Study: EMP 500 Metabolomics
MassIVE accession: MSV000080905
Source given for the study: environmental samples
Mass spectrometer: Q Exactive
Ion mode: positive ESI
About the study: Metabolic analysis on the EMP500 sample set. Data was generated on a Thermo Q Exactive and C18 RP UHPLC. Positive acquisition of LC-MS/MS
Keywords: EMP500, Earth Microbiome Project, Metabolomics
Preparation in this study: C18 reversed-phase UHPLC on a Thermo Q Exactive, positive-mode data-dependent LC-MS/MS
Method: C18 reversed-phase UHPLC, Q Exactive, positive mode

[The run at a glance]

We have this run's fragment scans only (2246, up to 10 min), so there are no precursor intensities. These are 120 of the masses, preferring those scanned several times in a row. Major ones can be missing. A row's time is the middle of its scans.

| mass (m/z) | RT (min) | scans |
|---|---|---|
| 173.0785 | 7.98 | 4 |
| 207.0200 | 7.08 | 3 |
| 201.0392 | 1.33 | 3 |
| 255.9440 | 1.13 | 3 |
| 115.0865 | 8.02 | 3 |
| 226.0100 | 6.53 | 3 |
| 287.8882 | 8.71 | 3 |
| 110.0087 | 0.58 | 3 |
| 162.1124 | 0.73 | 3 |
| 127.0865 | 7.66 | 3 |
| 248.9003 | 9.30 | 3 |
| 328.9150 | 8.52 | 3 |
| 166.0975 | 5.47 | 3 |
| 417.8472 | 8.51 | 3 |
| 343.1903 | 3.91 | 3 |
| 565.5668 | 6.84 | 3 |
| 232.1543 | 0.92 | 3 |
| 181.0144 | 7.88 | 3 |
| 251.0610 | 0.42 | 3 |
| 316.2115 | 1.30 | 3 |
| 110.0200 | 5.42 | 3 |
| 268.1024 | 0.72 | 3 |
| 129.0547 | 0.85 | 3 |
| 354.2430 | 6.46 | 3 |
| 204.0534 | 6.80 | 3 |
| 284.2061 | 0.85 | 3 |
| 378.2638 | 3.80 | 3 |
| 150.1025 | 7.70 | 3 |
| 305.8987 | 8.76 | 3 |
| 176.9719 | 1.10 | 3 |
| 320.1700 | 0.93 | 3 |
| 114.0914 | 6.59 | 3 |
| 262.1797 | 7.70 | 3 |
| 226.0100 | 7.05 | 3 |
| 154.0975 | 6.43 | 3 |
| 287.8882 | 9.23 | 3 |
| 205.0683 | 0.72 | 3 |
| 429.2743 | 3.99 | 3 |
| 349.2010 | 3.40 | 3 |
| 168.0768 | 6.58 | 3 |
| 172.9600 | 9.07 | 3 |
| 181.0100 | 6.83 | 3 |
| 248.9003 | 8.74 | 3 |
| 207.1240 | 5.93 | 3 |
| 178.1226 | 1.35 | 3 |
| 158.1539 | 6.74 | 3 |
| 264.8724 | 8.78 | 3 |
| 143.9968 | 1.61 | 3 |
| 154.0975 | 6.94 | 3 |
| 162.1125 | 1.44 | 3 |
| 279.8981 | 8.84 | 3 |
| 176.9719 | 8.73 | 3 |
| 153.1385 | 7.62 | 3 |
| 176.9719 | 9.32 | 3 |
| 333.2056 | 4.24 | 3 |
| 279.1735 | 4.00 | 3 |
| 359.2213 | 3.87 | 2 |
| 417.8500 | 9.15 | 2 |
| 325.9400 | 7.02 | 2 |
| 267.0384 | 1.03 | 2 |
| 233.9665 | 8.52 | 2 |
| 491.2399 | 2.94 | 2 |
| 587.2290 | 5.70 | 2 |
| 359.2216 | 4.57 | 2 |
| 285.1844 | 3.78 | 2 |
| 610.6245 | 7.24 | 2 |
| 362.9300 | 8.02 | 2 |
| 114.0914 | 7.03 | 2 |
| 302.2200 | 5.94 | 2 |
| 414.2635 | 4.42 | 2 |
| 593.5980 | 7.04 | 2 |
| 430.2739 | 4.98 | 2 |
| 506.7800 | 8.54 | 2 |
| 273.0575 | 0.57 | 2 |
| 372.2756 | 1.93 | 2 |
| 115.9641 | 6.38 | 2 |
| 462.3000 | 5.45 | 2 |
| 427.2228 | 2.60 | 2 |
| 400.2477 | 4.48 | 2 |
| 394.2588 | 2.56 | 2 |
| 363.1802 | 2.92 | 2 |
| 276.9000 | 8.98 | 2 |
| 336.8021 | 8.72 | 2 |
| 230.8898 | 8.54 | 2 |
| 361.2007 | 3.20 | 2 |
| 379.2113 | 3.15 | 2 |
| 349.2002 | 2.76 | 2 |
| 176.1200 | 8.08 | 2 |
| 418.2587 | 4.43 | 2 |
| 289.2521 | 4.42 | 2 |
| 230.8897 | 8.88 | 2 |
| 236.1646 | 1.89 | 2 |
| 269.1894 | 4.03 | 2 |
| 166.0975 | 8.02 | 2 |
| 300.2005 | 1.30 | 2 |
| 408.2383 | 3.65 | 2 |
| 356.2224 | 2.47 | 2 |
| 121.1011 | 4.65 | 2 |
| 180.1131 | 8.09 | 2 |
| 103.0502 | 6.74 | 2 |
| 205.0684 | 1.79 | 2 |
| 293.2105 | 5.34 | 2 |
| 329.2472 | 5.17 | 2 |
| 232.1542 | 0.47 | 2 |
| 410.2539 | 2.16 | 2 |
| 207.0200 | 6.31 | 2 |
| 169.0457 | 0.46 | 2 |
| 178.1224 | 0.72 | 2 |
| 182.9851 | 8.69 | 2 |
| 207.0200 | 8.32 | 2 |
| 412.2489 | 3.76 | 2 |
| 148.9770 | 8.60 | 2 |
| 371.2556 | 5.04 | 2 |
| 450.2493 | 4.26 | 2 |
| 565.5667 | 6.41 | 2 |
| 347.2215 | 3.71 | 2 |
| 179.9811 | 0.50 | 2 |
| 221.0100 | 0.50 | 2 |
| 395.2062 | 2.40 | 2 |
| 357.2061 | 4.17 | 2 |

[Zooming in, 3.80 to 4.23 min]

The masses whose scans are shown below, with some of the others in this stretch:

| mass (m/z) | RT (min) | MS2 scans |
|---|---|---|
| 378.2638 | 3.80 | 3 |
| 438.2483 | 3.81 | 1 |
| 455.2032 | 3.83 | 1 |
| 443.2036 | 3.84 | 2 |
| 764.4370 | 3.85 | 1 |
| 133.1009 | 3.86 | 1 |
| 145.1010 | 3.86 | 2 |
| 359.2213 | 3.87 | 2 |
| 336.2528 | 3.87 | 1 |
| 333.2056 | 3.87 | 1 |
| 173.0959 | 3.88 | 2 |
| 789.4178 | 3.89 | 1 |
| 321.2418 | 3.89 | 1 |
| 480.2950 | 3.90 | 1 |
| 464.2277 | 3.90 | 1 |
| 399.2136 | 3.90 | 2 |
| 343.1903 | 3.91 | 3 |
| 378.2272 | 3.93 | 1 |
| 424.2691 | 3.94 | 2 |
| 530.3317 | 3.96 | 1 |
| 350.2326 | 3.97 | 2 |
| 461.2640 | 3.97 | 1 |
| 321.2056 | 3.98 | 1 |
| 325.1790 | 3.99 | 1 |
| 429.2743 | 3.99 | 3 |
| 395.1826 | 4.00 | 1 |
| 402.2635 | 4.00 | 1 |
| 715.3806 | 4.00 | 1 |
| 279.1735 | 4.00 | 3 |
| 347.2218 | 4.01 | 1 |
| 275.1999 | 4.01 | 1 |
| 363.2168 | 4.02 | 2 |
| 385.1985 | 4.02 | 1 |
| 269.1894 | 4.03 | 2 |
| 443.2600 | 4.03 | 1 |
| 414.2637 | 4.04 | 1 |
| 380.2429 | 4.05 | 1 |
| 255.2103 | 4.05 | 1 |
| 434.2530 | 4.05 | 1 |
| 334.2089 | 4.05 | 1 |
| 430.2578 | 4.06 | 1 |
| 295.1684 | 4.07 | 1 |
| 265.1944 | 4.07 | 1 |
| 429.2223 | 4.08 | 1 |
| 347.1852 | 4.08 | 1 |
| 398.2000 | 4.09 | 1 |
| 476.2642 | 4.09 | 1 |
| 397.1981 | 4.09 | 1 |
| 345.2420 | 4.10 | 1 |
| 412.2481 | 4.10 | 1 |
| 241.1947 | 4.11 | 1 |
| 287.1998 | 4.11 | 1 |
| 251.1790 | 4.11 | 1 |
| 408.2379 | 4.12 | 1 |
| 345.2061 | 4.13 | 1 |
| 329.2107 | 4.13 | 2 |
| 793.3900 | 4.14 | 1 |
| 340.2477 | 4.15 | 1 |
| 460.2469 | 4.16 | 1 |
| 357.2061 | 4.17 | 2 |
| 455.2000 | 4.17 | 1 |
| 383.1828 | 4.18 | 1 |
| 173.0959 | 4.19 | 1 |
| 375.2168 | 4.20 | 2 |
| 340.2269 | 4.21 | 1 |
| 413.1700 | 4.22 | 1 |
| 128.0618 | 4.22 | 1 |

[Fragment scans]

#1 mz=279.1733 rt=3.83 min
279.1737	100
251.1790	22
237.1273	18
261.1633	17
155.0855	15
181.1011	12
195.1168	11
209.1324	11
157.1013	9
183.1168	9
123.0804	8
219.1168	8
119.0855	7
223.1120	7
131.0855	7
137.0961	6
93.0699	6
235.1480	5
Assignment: The ion is C20H23O+.
Fragment ions: 93.0699 = C7H9+; 119.0855 = C9H11+; 123.0804 = C8H11O+; 137.0961 = C9H13O+; 155.0855 = C12H11+; 157.1013 = C12H13+; 181.1011 = C14H13+ (loss of C6H10O); 183.1168 = C14H15+ (loss of C6H8O); 195.1168 = C15H15+ (loss of C5H8O); 209.1324 = C16H17+ (loss of C4H6O); 219.1168 = C17H15+ (loss of C3H8O); 223.1120 = C16H15O+ (loss of C4H8); 235.1480 = C18H19+ (loss of C2H4O); 237.1273 = C17H17O+ (loss of C3H6); 251.1790 = C19H23+ (loss of CO); 261.1633 = C20H21+ (loss of H2O); 279.1737 = C20H23O+ (precursor)

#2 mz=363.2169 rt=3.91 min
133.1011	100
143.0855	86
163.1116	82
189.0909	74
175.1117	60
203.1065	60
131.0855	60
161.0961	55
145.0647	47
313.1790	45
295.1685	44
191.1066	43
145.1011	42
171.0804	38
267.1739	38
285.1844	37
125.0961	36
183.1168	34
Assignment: C21H31O5+; most likely C21H30O5 as [M+H]+. No structure assigned.
Fragment ions: 125.0961 = C8H13O+; 133.1011 = C10H13+; 143.0855 = C11H11+; 145.0647 = C10H9O+; 161.0961 = C11H13O+; 163.1116 = C11H15O+; 171.0804 = C12H11O+; 175.1117 = C12H15O+; 183.1168 = C14H15+; 189.0909 = C12H13O2+; 191.1066 = C12H15O2+; 203.1065 = C13H15O2+; 267.1739 = C19H23O+; 285.1844 = C19H25O2+ (loss of C2H6O3); 295.1685 = C20H23O2+; 313.1790 = C20H25O3+

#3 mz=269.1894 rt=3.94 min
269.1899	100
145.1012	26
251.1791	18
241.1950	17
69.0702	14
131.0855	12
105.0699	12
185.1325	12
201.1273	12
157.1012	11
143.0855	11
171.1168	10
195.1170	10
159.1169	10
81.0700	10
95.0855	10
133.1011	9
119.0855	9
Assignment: The ion is C19H25O+.
Fragment ions: 69.0702 = C5H9+; 81.0700 = C6H9+; 95.0855 = C7H11+; 105.0699 = C8H9+; 119.0855 = C9H11+; 133.1011 = C10H13+; 143.0855 = C11H11+; 157.1012 = C12H13+; 159.1169 = C12H15+; 171.1168 = C13H15+ (loss of C6H10O); 185.1325 = C14H17+ (loss of C5H8O); 195.1170 = C15H15+ (loss of C4H10O); 201.1273 = C14H17O+ (loss of C5H8); 241.1950 = C18H25+ (loss of CO); 251.1791 = C19H23+ (loss of H2O); 269.1899 = C19H25O+ (precursor)

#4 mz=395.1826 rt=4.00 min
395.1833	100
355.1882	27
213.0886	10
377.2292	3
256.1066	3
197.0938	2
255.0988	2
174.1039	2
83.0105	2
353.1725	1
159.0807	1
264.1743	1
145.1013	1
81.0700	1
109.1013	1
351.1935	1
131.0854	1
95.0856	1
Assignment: Ion formula probably C22H28NaO5+.
Chance of each structure for C22H28O5 [M+Na]+: Pyrethrin II, C=CC=CCC1=C(C)C(OC(=O)C2C(C=C(C)C(=O)OC)C2(C)C)CC1=O 0.25; not listed 0.75
Fragment ions: 83.0105 = C2H4NaO2+; 159.0807 = C11H11O+; 197.0938 = C12H14NaO+; 213.0886 = C12H14NaO2+; 255.0988 = C14H16NaO3+; 353.1725 = C20H26NaO4+ (loss of C2H2O); 395.1833 = C22H28NaO5+ (precursor)

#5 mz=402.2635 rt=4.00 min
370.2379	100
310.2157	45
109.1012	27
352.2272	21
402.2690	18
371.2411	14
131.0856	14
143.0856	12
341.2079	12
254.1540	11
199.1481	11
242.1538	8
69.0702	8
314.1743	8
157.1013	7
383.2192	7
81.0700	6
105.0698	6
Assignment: C24H36NO4+; most likely C24H35NO4 as [M+H]+. No structure assigned.
Fragment ions: 69.0702 = C5H9+; 81.0700 = C6H9+; 105.0698 = C8H9+; 109.1012 = C8H13+; 143.0856 = C11H11+; 157.1013 = C12H13+; 199.1481 = C15H19+; 242.1538 = C16H20NO+; 254.1540 = C17H20NO+; 310.2157 = C21H28NO+ (loss of C3H8O3); 314.1743 = C19H24NO3+ (loss of C5H12O); 352.2272 = C23H30NO2+; 370.2379 = C23H32NO3+ (loss of CH4O)

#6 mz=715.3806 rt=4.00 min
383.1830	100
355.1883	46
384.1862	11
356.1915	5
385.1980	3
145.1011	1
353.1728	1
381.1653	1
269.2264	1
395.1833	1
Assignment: Ranked ion formulas (unconfirmed): C36H60O12P+, score 0.22.

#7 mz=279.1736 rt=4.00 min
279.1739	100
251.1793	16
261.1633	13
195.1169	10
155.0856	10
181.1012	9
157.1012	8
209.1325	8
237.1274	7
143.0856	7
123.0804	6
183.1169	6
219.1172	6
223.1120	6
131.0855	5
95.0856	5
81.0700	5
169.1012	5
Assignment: The ion is C20H23O+.
Fragment ions: 81.0700 = C6H9+; 95.0856 = C7H11+; 123.0804 = C8H11O+; 143.0856 = C11H11+; 155.0856 = C12H11+; 157.1012 = C12H13+; 169.1012 = C13H13+; 181.1012 = C14H13+ (loss of C6H10O); 183.1169 = C14H15+ (loss of C6H8O); 195.1169 = C15H15+ (loss of C5H8O); 209.1325 = C16H17+ (loss of C4H6O); 219.1172 = C17H15+ (loss of C3H8O); 223.1120 = C16H15O+ (loss of C4H8); 237.1274 = C17H17O+ (loss of C3H6); 251.1793 = C19H23+ (loss of CO); 261.1633 = C20H21+ (loss of H2O); 279.1739 = C20H23O+ (precursor)

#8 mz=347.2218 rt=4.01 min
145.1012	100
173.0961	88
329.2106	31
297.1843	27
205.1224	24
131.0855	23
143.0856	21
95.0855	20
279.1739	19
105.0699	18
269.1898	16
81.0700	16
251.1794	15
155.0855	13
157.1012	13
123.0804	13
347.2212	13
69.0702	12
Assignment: The ion is C21H31O4+.
Fragment ions: 69.0702 = C5H9+; 81.0700 = C6H9+; 95.0855 = C7H11+; 105.0699 = C8H9+; 123.0804 = C8H11O+; 143.0856 = C11H11+; 155.0855 = C12H11+; 157.1012 = C12H13+; 173.0961 = C12H13O+; 205.1224 = C13H17O2+; 251.1794 = C19H23+; 269.1898 = C19H25O+ (loss of C2H6O3); 279.1739 = C20H23O+; 297.1843 = C20H25O2+; 329.2106 = C21H29O3+ (loss of H2O); 347.2212 = C21H31O4+ (precursor)

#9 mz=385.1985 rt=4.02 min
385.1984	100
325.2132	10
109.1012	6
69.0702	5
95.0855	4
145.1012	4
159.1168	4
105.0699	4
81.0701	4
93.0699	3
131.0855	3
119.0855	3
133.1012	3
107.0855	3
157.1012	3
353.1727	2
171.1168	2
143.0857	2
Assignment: Appears at about the same time as scan 2, and together they fit one molecule, C21H30O5, as [M+H]+ there and [M+Na]+ here. That would make the ion C21H30NaO5+.
Fragment ions: 69.0702 = C5H9+; 81.0701 = C6H9+; 93.0699 = C7H9+; 95.0855 = C7H11+; 105.0699 = C8H9+; 107.0855 = C8H11+; 109.1012 = C8H13+; 119.0855 = C9H11+; 133.1012 = C10H13+; 143.0857 = C11H11+; 157.1012 = C12H13+; 159.1168 = C12H15+; 171.1168 = C13H15+; 353.1727 = C20H26NaO4+ (loss of CH4O); 385.1984 = C21H30NaO5+ (precursor)

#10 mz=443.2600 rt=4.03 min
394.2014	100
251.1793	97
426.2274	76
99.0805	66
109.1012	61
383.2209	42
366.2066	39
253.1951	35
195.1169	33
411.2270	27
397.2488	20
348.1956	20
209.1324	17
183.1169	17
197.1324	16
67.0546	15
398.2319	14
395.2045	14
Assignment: By mass alone: 109.1012 C8H13+, 99.0805 C6H11O+, 67.0546 C5H7+.

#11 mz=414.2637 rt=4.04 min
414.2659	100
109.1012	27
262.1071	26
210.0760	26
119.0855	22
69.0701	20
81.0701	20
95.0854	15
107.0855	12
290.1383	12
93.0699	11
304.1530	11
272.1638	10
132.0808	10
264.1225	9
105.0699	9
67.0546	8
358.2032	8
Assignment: Ion formula probably C25H36NO4+. A better scan would help confirm this.
Fragment ions: 67.0546 = C5H7+; 69.0701 = C5H9+; 81.0701 = C6H9+; 93.0699 = C7H9+; 95.0854 = C7H11+; 105.0699 = C8H9+; 107.0855 = C8H11+; 109.1012 = C8H13+; 119.0855 = C9H11+; 132.0808 = C9H10N+; 210.0760 = C10H12NO4+; 262.1071 = C14H16NO4+; 264.1225 = C14H18NO4+; 272.1638 = C17H22NO2+; 290.1383 = C16H20NO4+; 414.2659 = C25H36NO4+ (precursor)

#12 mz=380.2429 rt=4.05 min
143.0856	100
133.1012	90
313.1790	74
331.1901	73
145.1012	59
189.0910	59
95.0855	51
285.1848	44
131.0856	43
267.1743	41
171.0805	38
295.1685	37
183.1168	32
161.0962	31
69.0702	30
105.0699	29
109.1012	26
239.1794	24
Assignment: Elutes with scan 2, and the two masses fit one molecule, C21H30O5, as [M+H]+ there and [M+NH4]+ here. So this ion is probably C21H34NO5+.
Fragment ions: 69.0702 = C5H9+; 95.0855 = C7H11+; 105.0699 = C8H9+; 109.1012 = C8H13+; 133.1012 = C10H13+; 143.0856 = C11H11+; 161.0962 = C11H13O+; 171.0805 = C12H11O+; 183.1168 = C14H15+; 189.0910 = C12H13O2+; 239.1794 = C18H23+; 267.1743 = C19H23O+; 285.1848 = C19H25O2+; 295.1685 = C20H23O2+; 313.1790 = C20H25O3+; 331.1901 = C20H27O4+

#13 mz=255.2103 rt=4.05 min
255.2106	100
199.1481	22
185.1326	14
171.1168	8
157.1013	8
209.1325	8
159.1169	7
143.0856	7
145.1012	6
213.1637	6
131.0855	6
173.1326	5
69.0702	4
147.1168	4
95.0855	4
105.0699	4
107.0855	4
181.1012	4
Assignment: The ion is C19H27+.
Fragment ions: 69.0702 = C5H9+; 95.0855 = C7H11+; 105.0699 = C8H9+; 107.0855 = C8H11+; 143.0856 = C11H11+; 147.1168 = C11H15+; 157.1013 = C12H13+ (loss of C7H14); 159.1169 = C12H15+ (loss of C7H12); 171.1168 = C13H15+ (loss of C6H12); 173.1326 = C13H17+ (loss of C6H10); 185.1326 = C14H17+ (loss of C5H10); 199.1481 = C15H19+ (loss of C4H8); 213.1637 = C16H21+ (loss of C3H6); 255.2106 = C19H27+ (precursor)

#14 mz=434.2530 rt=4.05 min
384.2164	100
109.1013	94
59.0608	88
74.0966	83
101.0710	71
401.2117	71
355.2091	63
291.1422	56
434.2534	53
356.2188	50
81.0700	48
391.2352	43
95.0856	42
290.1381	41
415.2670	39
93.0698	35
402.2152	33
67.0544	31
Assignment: Ion formula probably C24H36NO6+.
Fragment ions: 67.0544 = C5H7+; 81.0700 = C6H9+; 93.0698 = C7H9+; 95.0856 = C7H11+; 109.1013 = C8H13+; 290.1381 = C16H20NO4+; 356.2188 = C19H32O6+•; 384.2164 = C23H30NO4+; 391.2352 = C22H33NO5+•; 434.2534 = C24H36NO6+ (precursor)

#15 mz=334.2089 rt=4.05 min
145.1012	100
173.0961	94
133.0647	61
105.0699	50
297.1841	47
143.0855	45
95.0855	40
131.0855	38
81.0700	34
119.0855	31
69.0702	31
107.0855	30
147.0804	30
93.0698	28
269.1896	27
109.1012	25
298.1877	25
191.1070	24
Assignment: Ion formula probably C20H29O4+. What was isolated is the M+1 isotope of that ion.

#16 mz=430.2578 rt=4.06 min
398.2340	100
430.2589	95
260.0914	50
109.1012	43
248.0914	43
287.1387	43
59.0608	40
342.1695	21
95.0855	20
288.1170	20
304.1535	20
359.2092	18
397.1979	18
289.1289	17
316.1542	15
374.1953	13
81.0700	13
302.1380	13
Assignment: C25H36NO5+; most likely C25H35NO5 as [M+H]+. No structure assigned.
Chance of each structure for C25H35NO5 [M+H]+: SMTP-1, CC(C)=CCCC(C)=CCCC1(C)Oc2c(c(O)cc3c2CN(CCO)C3=O)CC1O 0.09; Stachybotramide, CC1CCC2C(C)(C)C(O)CCC2(C)C12Cc1c(O)cc3c(c1O2)CN(CCO)C3=O 0.05; not listed 0.86
Fragment ions: 81.0700 = C6H9+; 95.0855 = C7H11+; 109.1012 = C8H13+; 248.0914 = C13H14NO4+; 260.0914 = C14H14NO4+; 302.1380 = C17H20NO4+; 304.1535 = C17H22NO4+; 316.1542 = C18H22NO4+; 342.1695 = C20H24NO4+ (loss of C5H12O); 359.2092 = C21H29NO4+•; 374.1953 = C21H28NO5+ (loss of C4H8); 398.2340 = C24H32NO4+ (loss of CH4O); 430.2589 = C25H36NO5+ (precursor)

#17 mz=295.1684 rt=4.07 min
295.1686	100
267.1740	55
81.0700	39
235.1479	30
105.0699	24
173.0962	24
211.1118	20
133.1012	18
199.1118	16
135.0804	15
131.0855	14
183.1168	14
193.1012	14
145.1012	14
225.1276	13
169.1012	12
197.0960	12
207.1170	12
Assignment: The ion is C20H23O2+.
Fragment ions: 81.0700 = C6H9+; 105.0699 = C8H9+; 133.1012 = C10H13+; 135.0804 = C9H11O+; 169.1012 = C13H13+; 173.0962 = C12H13O+; 183.1168 = C14H15+; 193.1012 = C15H13+; 197.0960 = C14H13O+ (loss of C6H10O); 199.1118 = C14H15O+ (loss of C6H8O); 207.1170 = C16H15+ (loss of C4H8O2); 211.1118 = C15H15O+ (loss of C5H8O); 225.1276 = C16H17O+ (loss of C4H6O); 235.1479 = C18H19+ (loss of C2H4O2); 267.1740 = C19H23O+ (loss of CO); 295.1686 = C20H23O2+ (precursor)

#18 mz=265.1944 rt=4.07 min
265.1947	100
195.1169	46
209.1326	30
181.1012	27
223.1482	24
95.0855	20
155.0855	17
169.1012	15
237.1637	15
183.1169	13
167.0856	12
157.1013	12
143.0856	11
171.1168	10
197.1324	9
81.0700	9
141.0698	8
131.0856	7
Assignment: The ion is C20H25+.
Fragment ions: 81.0700 = C6H9+; 95.0855 = C7H11+; 141.0698 = C11H9+; 143.0856 = C11H11+; 155.0855 = C12H11+; 157.1013 = C12H13+; 167.0856 = C13H11+ (loss of C7H14); 169.1012 = C13H13+ (loss of C7H12); 171.1168 = C13H15+ (loss of C7H10); 181.1012 = C14H13+ (loss of C6H12); 183.1169 = C14H15+ (loss of C6H10); 195.1169 = C15H15+ (loss of C5H10); 197.1324 = C15H17+ (loss of C5H8); 209.1326 = C16H17+ (loss of C4H8); 223.1482 = C17H19+ (loss of C3H6); 237.1637 = C18H21+ (loss of C2H4); 265.1947 = C20H25+ (precursor)

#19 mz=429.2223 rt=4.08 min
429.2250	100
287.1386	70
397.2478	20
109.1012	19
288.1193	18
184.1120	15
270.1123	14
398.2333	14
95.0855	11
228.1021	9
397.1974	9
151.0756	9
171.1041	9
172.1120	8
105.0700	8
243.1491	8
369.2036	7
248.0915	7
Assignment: Ion formula probably C23H34NaO6+. Another ion of the same compound would help confirm this.

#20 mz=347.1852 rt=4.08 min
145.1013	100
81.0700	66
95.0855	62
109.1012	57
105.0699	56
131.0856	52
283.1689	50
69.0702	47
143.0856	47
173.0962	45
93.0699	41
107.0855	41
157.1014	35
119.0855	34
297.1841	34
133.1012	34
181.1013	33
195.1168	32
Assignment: Ion formula probably C20H27O5+.
Fragment ions: 69.0702 = C5H9+; 81.0700 = C6H9+; 93.0699 = C7H9+; 95.0855 = C7H11+; 105.0699 = C8H9+; 107.0855 = C8H11+; 109.1012 = C8H13+; 119.0855 = C9H11+; 133.1012 = C10H13+; 143.0856 = C11H11+; 157.1014 = C12H13+; 173.0962 = C12H13O+; 181.1013 = C14H13+; 195.1168 = C15H15+; 283.1689 = C19H23O2+ (loss of CH2O2 + H2O)

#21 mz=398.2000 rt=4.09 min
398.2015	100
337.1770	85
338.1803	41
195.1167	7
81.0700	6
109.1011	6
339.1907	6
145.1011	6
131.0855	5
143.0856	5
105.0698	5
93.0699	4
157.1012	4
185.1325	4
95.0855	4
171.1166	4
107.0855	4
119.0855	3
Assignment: Ion formula probably C22H30NaO5+. What was isolated is the M+1 isotope of that ion.

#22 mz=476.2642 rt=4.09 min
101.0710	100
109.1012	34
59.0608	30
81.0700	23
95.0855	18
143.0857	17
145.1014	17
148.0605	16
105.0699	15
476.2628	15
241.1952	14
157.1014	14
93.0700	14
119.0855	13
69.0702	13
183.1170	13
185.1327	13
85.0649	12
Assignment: Ion formula probably C26H38NO7+. Another ion of the same compound would help confirm this.
Fragment ions: 69.0702 = C5H9+; 81.0700 = C6H9+; 85.0649 = C5H9O+; 93.0700 = C7H9+; 95.0855 = C7H11+; 105.0699 = C8H9+; 109.1012 = C8H13+; 119.0855 = C9H11+; 143.0857 = C11H11+; 148.0605 = C5H10NO4+; 157.1014 = C12H13+; 183.1170 = C14H15+; 185.1327 = C14H17+; 241.1952 = C18H25+; 476.2628 = C26H38NO7+ (precursor)

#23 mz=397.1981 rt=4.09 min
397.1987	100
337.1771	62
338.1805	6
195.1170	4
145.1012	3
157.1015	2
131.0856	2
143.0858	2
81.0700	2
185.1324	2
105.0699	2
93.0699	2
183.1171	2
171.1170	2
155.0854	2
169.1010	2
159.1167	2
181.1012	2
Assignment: The ion is C22H30NaO5+.
Fragment ions: 157.1015 = C12H13+; 195.1170 = C15H15+; 337.1771 = C20H26NaO3+ (loss of C2H4O2); 397.1987 = C22H30NaO5+ (precursor)

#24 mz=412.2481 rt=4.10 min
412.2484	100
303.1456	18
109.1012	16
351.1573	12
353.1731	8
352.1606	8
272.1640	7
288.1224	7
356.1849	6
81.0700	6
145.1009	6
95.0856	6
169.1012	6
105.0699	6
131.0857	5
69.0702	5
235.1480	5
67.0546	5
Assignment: Ion formula probably C25H34NO4+. Another ion of the same compound would help confirm this.
Fragment ions: 67.0546 = C5H7+; 69.0702 = C5H9+; 81.0700 = C6H9+; 95.0856 = C7H11+; 105.0699 = C8H9+; 109.1012 = C8H13+; 169.1012 = C13H13+; 235.1480 = C18H19+; 272.1640 = C17H22NO2+; 288.1224 = C16H18NO4+; 303.1456 = C17H21NO4+•; 356.1849 = C21H26NO4+ (loss of C4H8); 412.2484 = C25H34NO4+ (precursor)

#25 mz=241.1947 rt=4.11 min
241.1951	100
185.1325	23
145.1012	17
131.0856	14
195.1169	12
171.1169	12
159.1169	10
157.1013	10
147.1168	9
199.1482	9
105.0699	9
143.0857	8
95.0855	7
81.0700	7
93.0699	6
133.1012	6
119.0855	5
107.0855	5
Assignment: C18H25+; most likely C18H28O2 as [M+H-2H2O]+. No structure assigned.
Chance of each structure: 19 norandrosterone, CC12CCC3C4CCC(O)CC4CCC3C1CCC2=O as [M+H-2H2O]+ 0.26; CC1=C2CCC3C4=C(CCC3C2CC1)CC(O)CC4 as [M+H-H2O]+ 0.08; CC12CCC3C4=C(CCCC4)CCC3C1CCC2=O as [M+H-H2O]+ 0.03; not listed 0.63
Fragment ions: 81.0700 = C6H9+; 93.0699 = C7H9+; 95.0855 = C7H11+; 105.0699 = C8H9+; 107.0855 = C8H11+; 119.0855 = C9H11+; 133.1012 = C10H13+; 143.0857 = C11H11+ (loss of C7H14); 147.1168 = C11H15+ (loss of C7H10); 157.1013 = C12H13+ (loss of C6H12); 159.1169 = C12H15+ (loss of C6H10); 171.1169 = C13H15+ (loss of C5H10); 185.1325 = C14H17+ (loss of C4H8); 199.1482 = C15H19+ (loss of C3H6); 241.1951 = C18H25+ (precursor)

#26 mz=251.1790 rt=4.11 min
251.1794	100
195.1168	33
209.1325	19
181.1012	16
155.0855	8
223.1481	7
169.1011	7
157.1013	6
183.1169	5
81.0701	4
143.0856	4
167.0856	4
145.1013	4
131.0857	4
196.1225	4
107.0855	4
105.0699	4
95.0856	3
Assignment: The ion is C19H23+.
Fragment ions: 81.0701 = C6H9+; 95.0856 = C7H11+; 105.0699 = C8H9+; 107.0855 = C8H11+; 143.0856 = C11H11+; 155.0855 = C12H11+ (loss of C7H12); 157.1013 = C12H13+ (loss of C7H10); 167.0856 = C13H11+ (loss of C6H12); 169.1011 = C13H13+ (loss of C6H10); 181.1012 = C14H13+ (loss of C5H10); 183.1169 = C14H15+ (loss of C5H8); 195.1168 = C15H15+ (loss of C4H8); 209.1325 = C16H17+ (loss of C3H6); 223.1481 = C17H19+ (loss of C2H4); 251.1794 = C19H23+ (precursor)

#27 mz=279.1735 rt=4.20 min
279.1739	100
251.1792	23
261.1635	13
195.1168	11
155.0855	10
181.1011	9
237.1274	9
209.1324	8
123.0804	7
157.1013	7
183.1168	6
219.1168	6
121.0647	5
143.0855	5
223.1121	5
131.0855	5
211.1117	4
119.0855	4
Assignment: The ion is C20H23O+.
Fragment ions: 119.0855 = C9H11+; 121.0647 = C8H9O+; 123.0804 = C8H11O+; 143.0855 = C11H11+; 155.0855 = C12H11+; 157.1013 = C12H13+; 181.1011 = C14H13+ (loss of C6H10O); 183.1168 = C14H15+ (loss of C6H8O); 195.1168 = C15H15+ (loss of C5H8O); 209.1324 = C16H17+ (loss of C4H6O); 211.1117 = C15H15O+ (loss of C5H8); 219.1168 = C17H15+ (loss of C3H8O); 223.1121 = C16H15O+ (loss of C4H8); 237.1274 = C17H17O+ (loss of C3H6); 251.1792 = C19H23+ (loss of CO); 261.1635 = C20H21+ (loss of H2O); 279.1739 = C20H23O+ (precursor)

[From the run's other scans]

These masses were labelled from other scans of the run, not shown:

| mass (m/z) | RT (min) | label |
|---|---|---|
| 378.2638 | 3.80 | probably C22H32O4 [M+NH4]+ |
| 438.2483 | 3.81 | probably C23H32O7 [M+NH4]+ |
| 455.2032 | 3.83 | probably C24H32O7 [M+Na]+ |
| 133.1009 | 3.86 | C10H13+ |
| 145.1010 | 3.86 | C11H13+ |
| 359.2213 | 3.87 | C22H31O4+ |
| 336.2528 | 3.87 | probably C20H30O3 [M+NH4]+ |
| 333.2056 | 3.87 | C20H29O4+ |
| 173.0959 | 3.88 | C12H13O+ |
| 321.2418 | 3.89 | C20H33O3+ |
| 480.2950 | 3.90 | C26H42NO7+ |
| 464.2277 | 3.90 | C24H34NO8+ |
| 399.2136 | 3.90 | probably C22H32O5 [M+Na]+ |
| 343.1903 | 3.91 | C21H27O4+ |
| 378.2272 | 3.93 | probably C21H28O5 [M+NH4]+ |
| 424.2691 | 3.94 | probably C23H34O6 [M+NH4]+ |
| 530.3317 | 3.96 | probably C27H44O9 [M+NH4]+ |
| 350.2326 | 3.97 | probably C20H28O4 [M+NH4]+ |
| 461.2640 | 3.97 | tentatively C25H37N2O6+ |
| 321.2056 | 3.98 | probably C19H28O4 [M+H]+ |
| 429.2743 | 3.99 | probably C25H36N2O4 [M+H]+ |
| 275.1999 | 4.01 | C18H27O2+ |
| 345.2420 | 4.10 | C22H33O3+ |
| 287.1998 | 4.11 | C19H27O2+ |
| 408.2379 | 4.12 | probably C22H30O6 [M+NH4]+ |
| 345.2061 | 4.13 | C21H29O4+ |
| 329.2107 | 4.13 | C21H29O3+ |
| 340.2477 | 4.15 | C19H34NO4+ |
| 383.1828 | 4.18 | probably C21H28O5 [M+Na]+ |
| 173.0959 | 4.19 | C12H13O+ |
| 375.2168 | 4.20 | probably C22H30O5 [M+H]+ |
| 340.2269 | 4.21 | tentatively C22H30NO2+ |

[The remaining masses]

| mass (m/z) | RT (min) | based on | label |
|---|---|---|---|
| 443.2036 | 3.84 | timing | probably [M+Na]+ of the molecule that gives 438.2483 (C23H32O7) |
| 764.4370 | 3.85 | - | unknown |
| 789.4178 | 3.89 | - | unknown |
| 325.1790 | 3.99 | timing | probably [M+H-2H2O]+ of the molecule that gives 378.2272 (C21H28O5) |
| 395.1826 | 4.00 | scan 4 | tentatively C22H28NaO5+ |
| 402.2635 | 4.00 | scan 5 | probably C24H35NO4 [M+H]+ |
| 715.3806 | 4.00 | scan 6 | unknown |
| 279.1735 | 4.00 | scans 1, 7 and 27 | C20H23O+ |
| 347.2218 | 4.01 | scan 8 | C21H31O4+ |
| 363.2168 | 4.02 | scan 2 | probably C21H30O5 [M+H]+ |
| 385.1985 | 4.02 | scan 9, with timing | probably [M+Na]+ of the molecule that gives 363.2168 (C21H30O5) |
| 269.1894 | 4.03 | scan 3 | C19H25O+ |
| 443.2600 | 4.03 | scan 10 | unknown |
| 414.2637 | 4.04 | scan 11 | tentatively C25H36NO4+ |
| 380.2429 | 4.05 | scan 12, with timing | probably [M+NH4]+ of the molecule that gives 363.2168 (C21H30O5) |
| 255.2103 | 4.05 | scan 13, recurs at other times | C19H27+ (perhaps background, or a peak's tail) |
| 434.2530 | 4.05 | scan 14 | tentatively C24H36NO6+ |
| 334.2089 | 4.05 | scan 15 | perhaps an isotope peak of C20H29O4+ |
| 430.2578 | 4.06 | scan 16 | probably C25H35NO5 [M+H]+ |
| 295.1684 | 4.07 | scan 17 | C20H23O2+ |
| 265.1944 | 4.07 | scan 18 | C20H25+ |
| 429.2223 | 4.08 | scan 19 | tentatively C23H34NaO6+ |
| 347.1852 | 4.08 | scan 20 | tentatively C20H27O5+ |
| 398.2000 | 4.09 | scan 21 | perhaps an isotope peak of C22H30NaO5+ |
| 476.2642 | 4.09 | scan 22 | tentatively C26H38NO7+ |
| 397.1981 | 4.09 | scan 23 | C22H30NaO5+ |
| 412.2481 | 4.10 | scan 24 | tentatively C25H34NO4+ |
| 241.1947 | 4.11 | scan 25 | probably C18H28O2 [M+H-2H2O]+ |
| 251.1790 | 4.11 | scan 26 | C19H23+ |
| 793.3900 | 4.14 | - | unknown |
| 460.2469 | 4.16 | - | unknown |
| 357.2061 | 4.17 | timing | probably [M+H-H2O]+ of the molecule that gives 375.2168 (C22H30O5) |
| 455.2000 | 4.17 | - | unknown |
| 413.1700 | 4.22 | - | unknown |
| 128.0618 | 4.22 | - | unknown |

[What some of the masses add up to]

- At 3.81 min, 2 masses probably come from one molecule, C23H32O7: 438.2483 [M+NH4]+ and 443.2036 [M+Na]+.
- At 3.93 min, 2 masses probably come from one molecule, C21H28O5: 378.2272 [M+NH4]+ and 325.1790 [M+H-2H2O]+.
- At 4.02 min, 3 masses probably come from one molecule, C21H30O5: 363.2168 [M+H]+, 385.1985 [M+Na]+ and 380.2429 [M+NH4]+.
- At 4.20 min, 2 masses probably come from one molecule, C22H30O5: 375.2168 [M+H]+ and 357.2061 [M+H-H2O]+.